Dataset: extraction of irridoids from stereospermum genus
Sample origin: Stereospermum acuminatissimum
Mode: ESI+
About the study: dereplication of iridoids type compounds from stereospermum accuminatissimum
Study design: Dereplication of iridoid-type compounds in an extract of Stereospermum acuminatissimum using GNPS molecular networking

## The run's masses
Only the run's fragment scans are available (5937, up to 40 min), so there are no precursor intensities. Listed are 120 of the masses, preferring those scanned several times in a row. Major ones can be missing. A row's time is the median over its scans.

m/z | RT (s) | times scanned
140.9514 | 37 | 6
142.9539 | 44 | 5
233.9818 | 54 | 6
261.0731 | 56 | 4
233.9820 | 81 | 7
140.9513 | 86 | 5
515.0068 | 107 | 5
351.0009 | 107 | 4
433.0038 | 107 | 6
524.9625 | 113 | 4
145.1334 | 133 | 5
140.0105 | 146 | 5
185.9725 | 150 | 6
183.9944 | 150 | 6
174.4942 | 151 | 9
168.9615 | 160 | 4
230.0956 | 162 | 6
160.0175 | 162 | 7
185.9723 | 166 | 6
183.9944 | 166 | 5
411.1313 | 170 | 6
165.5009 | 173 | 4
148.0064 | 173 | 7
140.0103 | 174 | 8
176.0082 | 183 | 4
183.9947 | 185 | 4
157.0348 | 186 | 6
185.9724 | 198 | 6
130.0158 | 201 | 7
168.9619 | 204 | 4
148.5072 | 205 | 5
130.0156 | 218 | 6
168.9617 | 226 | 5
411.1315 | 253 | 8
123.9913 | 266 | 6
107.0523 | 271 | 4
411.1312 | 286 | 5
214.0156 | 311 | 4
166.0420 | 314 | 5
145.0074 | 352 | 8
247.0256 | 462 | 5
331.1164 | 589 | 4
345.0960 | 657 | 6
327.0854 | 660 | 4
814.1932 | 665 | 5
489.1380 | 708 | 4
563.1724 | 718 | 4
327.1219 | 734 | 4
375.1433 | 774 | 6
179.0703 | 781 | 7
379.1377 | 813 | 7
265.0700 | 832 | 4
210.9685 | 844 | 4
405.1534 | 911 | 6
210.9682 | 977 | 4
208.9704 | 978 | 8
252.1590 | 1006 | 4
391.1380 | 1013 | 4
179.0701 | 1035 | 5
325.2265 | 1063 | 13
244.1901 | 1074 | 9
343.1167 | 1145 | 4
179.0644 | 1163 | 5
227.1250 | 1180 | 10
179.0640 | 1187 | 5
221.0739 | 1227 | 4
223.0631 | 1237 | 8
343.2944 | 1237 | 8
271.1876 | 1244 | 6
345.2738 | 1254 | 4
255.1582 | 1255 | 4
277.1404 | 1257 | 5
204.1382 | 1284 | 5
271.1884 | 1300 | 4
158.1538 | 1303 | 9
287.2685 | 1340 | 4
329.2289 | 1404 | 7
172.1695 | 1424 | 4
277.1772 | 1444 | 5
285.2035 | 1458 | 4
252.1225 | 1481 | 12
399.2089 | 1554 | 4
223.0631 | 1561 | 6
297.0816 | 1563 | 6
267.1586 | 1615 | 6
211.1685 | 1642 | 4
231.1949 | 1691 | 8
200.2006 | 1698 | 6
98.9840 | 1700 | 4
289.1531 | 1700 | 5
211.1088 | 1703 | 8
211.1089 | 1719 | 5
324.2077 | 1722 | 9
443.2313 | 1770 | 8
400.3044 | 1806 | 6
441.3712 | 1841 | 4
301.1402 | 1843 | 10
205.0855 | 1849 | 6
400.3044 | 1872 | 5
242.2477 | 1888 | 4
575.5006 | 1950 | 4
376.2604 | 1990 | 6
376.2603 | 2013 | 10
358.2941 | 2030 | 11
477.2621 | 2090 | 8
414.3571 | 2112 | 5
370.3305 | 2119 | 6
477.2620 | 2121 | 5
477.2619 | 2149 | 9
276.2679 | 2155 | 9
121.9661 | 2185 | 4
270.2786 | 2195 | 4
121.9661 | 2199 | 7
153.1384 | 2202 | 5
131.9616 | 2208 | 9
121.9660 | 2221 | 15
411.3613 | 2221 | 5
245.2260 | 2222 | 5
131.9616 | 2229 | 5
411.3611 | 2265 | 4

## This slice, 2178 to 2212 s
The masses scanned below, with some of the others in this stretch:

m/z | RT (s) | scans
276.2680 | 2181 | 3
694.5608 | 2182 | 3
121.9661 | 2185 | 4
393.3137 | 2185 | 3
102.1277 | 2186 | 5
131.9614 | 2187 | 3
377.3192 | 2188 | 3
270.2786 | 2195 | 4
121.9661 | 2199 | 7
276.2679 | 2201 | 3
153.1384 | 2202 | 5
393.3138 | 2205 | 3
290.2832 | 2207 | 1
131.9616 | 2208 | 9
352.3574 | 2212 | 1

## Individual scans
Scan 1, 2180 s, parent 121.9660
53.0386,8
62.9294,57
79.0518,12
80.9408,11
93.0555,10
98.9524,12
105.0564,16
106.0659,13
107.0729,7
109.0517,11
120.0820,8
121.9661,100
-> Likely inorganic or metal-containing ion. This scan alone may not settle the call. Confidence 0.78.

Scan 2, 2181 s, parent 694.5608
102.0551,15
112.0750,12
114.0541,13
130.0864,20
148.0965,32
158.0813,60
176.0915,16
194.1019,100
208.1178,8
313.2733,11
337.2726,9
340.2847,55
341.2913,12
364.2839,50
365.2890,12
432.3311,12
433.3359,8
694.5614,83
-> Formula candidates: C41H76NO7+, score 0.56. Top candidate: [M+H]+ of C41H75NO7. Under C41H76NO7+: assigned product ions: 432.3311 C23H46NO6+, 364.2839 C22H38NO3+, 340.2847 C20H38NO3+, 337.2726 C21H37O3+, 313.2733 C19H37O3+, 208.1178 C8H18NO5+, 194.1019 C7H16NO5+, 176.0915 C7H14NO4+, 158.0813 C7H12NO3+, 148.0965 C6H14NO3+, 130.0864 C6H12NO2+, 114.0541 C5H8NO2+, 112.0750 C6H10NO+, 102.0551 C4H8NO2+. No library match.

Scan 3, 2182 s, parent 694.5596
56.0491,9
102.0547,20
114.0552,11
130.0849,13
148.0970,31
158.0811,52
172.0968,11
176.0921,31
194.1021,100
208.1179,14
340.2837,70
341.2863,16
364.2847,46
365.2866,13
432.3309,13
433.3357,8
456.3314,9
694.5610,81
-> Formula candidates: C41H76NO7+, score 0.85. Top candidate: [M+H]+ of C41H75NO7. Under C41H76NO7+: fragments: 456.3314 C25H46NO6+, 432.3309 C23H46NO6+, 364.2847 C22H38NO3+, 340.2837 C20H38NO3+, 208.1179 C8H18NO5+, 194.1021 C7H16NO5+, 176.0921 C7H14NO4+, 172.0968 C8H14NO3+, 158.0811 C7H12NO3+, 148.0970 C6H14NO3+, 114.0552 C5H8NO2+, 102.0547 C4H8NO2+, 56.0491 C3H6N+. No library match.

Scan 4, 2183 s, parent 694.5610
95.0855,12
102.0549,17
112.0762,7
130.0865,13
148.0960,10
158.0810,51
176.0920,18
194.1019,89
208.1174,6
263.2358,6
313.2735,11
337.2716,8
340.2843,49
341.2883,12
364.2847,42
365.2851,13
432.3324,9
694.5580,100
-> Low-mass fragments fit 158.0810 C7H12NO3+, 130.0865 C6H12NO2+, 112.0762 C6H10NO+, 102.0549 C4H8NO2+, 95.0855 C7H11+. Formula candidates: C41H76NO7+, score 0.37. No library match.

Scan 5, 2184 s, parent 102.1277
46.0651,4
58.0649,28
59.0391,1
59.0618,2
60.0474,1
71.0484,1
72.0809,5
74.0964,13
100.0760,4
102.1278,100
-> Likely formula C6H15N ([M+H]+, ion C6H16N+). Confidence 0.89. Likely class: Organonitrogen compounds.
Ranked candidates for C6H15N [M+H]+:
- Triethylamine, CCN(CC)CC (0.54)
- other (0.46)
Assigned peaks:
- 46.0651 C2H8N+ loss of C4H8
- 58.0649 C3H8N+ loss of C3H8
- 72.0809 C4H10N+ loss of C2H6
- 74.0964 C4H12N+ loss of C2H4
- 102.1278 precursor

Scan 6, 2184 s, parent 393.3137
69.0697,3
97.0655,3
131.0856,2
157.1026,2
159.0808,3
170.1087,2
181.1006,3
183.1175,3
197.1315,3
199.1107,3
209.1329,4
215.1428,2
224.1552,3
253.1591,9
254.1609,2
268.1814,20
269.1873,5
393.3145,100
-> Likely formula C28H40O ([M+H]+, ion C28H41O+). Confidence 0.73.
Ranked candidates for C28H40O [M+H]+:
- Ergosta-4,6,8(14),22-tetraen-3-one, CC(C)C(C)C=CC(C)C1CCC2=C3C=CC4=CC(=O)CCC4(C)C3CCC21C (0.23)
- other (0.77)
Assigned peaks:
- 69.0697 C5H9+
- 97.0655 C6H9O+
- 131.0856 C10H11+
- 159.0808 C11H11O+
- 170.1087 C13H14+•
- 181.1006 C14H13+
- 183.1175 C14H15+
- 209.1329 C16H17+ loss of C12H24O
- 215.1428 C15H19O+ loss of C13H22
- 224.1552 C17H20+•
- 253.1591 C18H21O+ loss of C10H20
- 268.1814 C19H24O+•
- 393.3145 precursor

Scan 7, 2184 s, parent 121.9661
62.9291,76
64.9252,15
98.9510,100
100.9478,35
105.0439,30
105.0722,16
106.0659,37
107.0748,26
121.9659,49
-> Likely inorganic or metal-containing ion. Confidence 0.80.

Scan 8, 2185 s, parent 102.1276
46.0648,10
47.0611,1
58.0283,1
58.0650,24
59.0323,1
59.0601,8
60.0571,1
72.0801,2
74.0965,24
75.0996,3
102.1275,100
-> Likely formula C6H15N ([M+H]+, ion C6H16N+). Confidence 0.90.
Ranked candidates for C6H15N [M+H]+:
- Triethylamine, CCN(CC)CC (0.55)
- other (0.45)
Assigned peaks:
- 46.0648 C2H8N+ loss of C4H8
- 58.0650 C3H8N+ loss of C3H8
- 72.0801 C4H10N+ loss of C2H6
- 74.0965 C4H12N+ loss of C2H4
- 102.1275 precursor

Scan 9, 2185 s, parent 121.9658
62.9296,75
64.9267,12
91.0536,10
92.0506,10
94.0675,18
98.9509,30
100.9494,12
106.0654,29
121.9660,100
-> Likely inorganic or metal-containing ion. Confidence 0.80.

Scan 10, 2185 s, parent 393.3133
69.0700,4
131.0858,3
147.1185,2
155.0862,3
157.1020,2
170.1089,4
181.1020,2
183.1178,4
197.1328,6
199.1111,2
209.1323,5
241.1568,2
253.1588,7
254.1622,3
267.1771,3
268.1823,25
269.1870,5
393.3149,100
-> Tentative composition C28H41O+. This scan alone may not settle the call. Confidence 0.89.
Ranked candidates for C28H40O [M+H]+:
- Ergosta-4,6,8(14),22-tetraen-3-one, CC(C)C(C)C=CC(C)C1CCC2=C3C=CC4=CC(=O)CCC4(C)C3CCC21C (0.33)
- other (0.67)
Assigned peaks:
- 69.0700 C5H9+
- 131.0858 C10H11+
- 155.0862 C12H11+
- 157.1020 C12H13+
- 170.1089 C13H14+•
- 181.1020 C14H13+
- 183.1178 C14H15+
- 197.1328 C15H17+ loss of C13H24O
- 199.1111 C14H15O+ loss of C14H26
- 209.1323 C16H17+ loss of C12H24O
- 253.1588 C18H21O+ loss of C10H20
- 268.1823 C19H24O+•
- 393.3149 precursor

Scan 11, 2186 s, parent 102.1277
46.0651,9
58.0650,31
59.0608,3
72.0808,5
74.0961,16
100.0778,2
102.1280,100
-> Likely formula C6H15N ([M+H]+, ion C6H16N+). Confidence 0.90.
Ranked candidates for C6H15N [M+H]+:
- Triethylamine, CCN(CC)CC (0.55)
- other (0.45)
Assigned peaks:
- 46.0651 C2H8N+ loss of C4H8
- 58.0650 C3H8N+ loss of C3H8
- 72.0808 C4H10N+ loss of C2H6
- 74.0961 C4H12N+ loss of C2H4
- 102.1280 precursor

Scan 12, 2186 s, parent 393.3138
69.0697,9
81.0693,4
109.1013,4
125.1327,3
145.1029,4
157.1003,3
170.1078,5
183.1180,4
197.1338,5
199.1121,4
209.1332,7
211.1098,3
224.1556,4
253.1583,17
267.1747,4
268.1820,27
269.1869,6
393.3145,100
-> Likely formula C28H40O ([M+H]+, ion C28H41O+). Confidence 0.73.
Ranked candidates for C28H40O [M+H]+:
- Ergosta-4,6,8(14),22-tetraen-3-one, CC(C)C(C)C=CC(C)C1CCC2=C3C=CC4=CC(=O)CCC4(C)C3CCC21C (0.23)
- other (0.77)
Assigned peaks:
- 69.0697 C5H9+
- 81.0693 C6H9+
- 109.1013 C8H13+
- 125.1327 C9H17+
- 157.1003 C12H13+
- 199.1121 C14H15O+ loss of C14H26
- 209.1332 C16H17+ loss of C12H24O
- 224.1556 C17H20+•
- 253.1583 C18H21O+ loss of C10H20
- 267.1747 C19H23O+ loss of C9H18
- 268.1820 C19H24O+•
- 393.3145 precursor

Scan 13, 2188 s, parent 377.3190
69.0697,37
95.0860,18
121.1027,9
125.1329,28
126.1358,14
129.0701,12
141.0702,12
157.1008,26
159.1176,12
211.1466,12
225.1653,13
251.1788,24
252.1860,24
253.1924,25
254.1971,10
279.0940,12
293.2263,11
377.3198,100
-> Tentative composition C28H41+. Confidence 0.88.
Ranked candidates for C28H44O2 [M+H-2H2O]+:
- 5,6-Epoxyergosterol, CC(C)C(C)C=CC(C)C1CCC2C3=CC4OC45CC(O)CCC5(C)C3CCC21C (0.15)
- 1alpha-hydroxyvitamin D2, C=C1C(=CC=C2CCCC3(C)C2CCC3C(C)C=CC(C)C(C)C)CC(O)CC1O (0.09)
- other (0.76)
Assigned peaks:
- 69.0697 C5H9+
- 95.0860 C7H11+
- 125.1329 C9H17+
- 129.0701 C10H9+
- 141.0702 C11H9+
- 157.1008 C12H13+
- 159.1176 C12H15+
- 251.1788 C19H23+ loss of C9H18
- 293.2263 C22H29+ loss of C6H12
- 377.3198 precursor

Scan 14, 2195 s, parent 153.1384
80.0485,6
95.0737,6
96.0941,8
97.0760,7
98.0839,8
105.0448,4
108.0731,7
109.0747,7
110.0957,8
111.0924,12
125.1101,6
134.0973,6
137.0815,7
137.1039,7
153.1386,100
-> Tentative composition C9H17N2+.

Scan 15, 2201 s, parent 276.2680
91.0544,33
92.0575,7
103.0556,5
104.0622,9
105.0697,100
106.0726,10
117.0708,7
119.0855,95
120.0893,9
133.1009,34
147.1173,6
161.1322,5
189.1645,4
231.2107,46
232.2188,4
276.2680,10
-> Ion formula C19H34N+; adduct and structure open. Confidence 1.00.
Assigned peaks:
- 91.0544 C7H7+ loss of C12H27N
- 105.0697 C8H9+ loss of C11H25N
- 117.0708 C9H9+
- 119.0855 C9H11+ loss of C10H23N
- 133.1009 C10H13+ loss of C9H21N
- 147.1173 C11H15+ loss of C8H19N
- 161.1322 C12H17+ loss of C7H17N
- 231.2107 C17H27+ loss of C2H7N
- 276.2680 precursor

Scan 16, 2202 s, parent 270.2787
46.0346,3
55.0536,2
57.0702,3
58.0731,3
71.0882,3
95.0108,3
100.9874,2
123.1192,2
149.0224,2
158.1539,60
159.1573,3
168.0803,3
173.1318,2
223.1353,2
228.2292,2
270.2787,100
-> Likely formula C17H35NO ([M+H]+, ion C17H36NO+). Confidence 0.81.
Assigned peaks:
- 57.0702 C4H9+
- 158.1539 C9H20NO+ loss of C8H16
- 270.2787 precursor

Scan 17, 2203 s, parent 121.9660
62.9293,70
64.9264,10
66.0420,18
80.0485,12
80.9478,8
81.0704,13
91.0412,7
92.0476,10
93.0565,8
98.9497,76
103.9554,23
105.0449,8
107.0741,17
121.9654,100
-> Likely inorganic or metal-containing ion. Confidence 0.80.

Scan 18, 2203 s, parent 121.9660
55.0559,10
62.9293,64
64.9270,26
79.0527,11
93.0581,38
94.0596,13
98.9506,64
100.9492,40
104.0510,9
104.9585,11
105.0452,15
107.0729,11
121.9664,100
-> Likely inorganic or metal-containing ion. Confidence 0.80.

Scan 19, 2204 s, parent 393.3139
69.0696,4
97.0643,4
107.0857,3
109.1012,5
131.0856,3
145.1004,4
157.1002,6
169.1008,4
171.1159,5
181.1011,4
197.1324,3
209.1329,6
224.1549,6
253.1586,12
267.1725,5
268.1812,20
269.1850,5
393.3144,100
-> Tentative composition C28H41O+. Confidence 0.79.
Assigned peaks:
- 69.0696 C5H9+
- 97.0643 C6H9O+
- 107.0857 C8H11+
- 109.1012 C8H13+
- 131.0856 C10H11+
- 145.1004 C11H13+
- 169.1008 C13H13+
- 171.1159 C13H15+
- 181.1011 C14H13+
- 197.1324 C15H17+ loss of C13H24O
- 209.1329 C16H17+ loss of C12H24O
- 253.1586 C18H21O+ loss of C10H20
- 393.3144 precursor

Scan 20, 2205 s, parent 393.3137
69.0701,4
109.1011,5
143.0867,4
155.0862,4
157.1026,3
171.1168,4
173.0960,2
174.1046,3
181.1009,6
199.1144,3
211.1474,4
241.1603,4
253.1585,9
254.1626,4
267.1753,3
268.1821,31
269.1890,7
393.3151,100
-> Tentative composition C28H41O+. This scan alone may not settle the call. Confidence 0.77.
Assigned peaks:
- 69.0701 C5H9+
- 109.1011 C8H13+
- 155.0862 C12H11+
- 171.1168 C13H15+
- 173.0960 C12H13O+
- 181.1009 C14H13+
- 211.1474 C16H19+ loss of C12H22O
- 253.1585 C18H21O+ loss of C10H20
- 267.1753 C19H23O+ loss of C9H18
- 268.1821 C19H24O+•
- 393.3151 precursor

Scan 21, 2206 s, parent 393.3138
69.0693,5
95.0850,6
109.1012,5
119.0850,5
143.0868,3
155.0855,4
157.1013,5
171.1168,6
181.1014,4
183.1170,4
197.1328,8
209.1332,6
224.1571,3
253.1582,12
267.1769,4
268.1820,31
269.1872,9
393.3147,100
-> Tentative composition C28H41O+. This scan alone may not settle the call. Confidence 0.77.
Assigned peaks:
- 69.0693 C5H9+
- 95.0850 C7H11+
- 109.1012 C8H13+
- 119.0850 C9H11+
- 155.0855 C12H11+
- 157.1013 C12H13+
- 171.1168 C13H15+
- 181.1014 C14H13+
- 183.1170 C14H15+
- 197.1328 C15H17+ loss of C13H24O
- 209.1332 C16H17+ loss of C12H24O
- 253.1582 C18H21O+ loss of C10H20
- 268.1820 C19H24O+•
- 393.3147 precursor

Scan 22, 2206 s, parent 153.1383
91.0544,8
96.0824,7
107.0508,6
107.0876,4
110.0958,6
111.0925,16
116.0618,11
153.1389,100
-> Ion formula C9H17N2+; adduct and structure open.

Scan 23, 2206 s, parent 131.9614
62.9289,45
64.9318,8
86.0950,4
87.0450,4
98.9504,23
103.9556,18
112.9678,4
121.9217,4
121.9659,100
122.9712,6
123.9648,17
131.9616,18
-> Likely inorganic or metal-containing ion. Confidence 0.80.

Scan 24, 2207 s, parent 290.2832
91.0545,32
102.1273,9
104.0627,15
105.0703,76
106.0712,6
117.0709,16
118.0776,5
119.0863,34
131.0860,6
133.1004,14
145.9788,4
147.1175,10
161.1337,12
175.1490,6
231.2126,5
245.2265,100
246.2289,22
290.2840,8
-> Ion formula C20H36N+; adduct and structure open. Confidence 1.00.
Assigned peaks:
- 91.0545 C7H7+ loss of C13H29N
- 102.1273 C6H16N+ loss of C14H20
- 104.0627 C8H8+•
- 105.0703 C8H9+ loss of C12H27N
- 117.0709 C9H9+
- 119.0863 C9H11+ loss of C11H25N
- 131.0860 C10H11+
- 133.1004 C10H13+ loss of C10H23N
- 147.1175 C11H15+ loss of C9H21N
- 175.1490 C13H19+ loss of C7H17N
- 245.2265 C18H29+ loss of C2H7N
- 290.2840 precursor

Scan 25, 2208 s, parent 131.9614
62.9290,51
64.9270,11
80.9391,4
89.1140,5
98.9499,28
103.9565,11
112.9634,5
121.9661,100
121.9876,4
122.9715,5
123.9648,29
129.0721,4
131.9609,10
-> Likely inorganic or metal-containing ion. Confidence 0.80.

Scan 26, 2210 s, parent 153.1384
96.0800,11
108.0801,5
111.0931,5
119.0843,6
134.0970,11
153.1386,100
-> Ion formula C9H17N2+; adduct and structure open.

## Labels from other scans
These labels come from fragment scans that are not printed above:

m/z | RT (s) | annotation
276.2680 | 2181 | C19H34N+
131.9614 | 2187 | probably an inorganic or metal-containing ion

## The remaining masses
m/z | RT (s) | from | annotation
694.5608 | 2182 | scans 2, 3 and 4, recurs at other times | unlabelled (perhaps background, or a peak's tail)
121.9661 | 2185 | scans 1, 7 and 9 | probably an inorganic or metal-containing ion
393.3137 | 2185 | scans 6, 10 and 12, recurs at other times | probably C28H40O [M+H]+ (perhaps background, or a peak's tail)
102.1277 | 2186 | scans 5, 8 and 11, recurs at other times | probably C6H15N [M+H]+ (perhaps background, or a peak's tail)
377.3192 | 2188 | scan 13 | tentatively C28H41+
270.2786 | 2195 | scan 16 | probably C17H35NO [M+H]+
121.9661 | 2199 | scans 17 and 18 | probably an inorganic or metal-containing ion
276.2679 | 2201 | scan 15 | C19H34N+
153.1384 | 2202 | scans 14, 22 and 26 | tentatively C9H17N2+
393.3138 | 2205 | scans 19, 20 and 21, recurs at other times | tentatively C28H41O+ (perhaps background, or a peak's tail)
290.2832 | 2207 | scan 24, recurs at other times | C20H36N+ (perhaps background, or a peak's tail)
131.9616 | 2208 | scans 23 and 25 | probably an inorganic or metal-containing ion
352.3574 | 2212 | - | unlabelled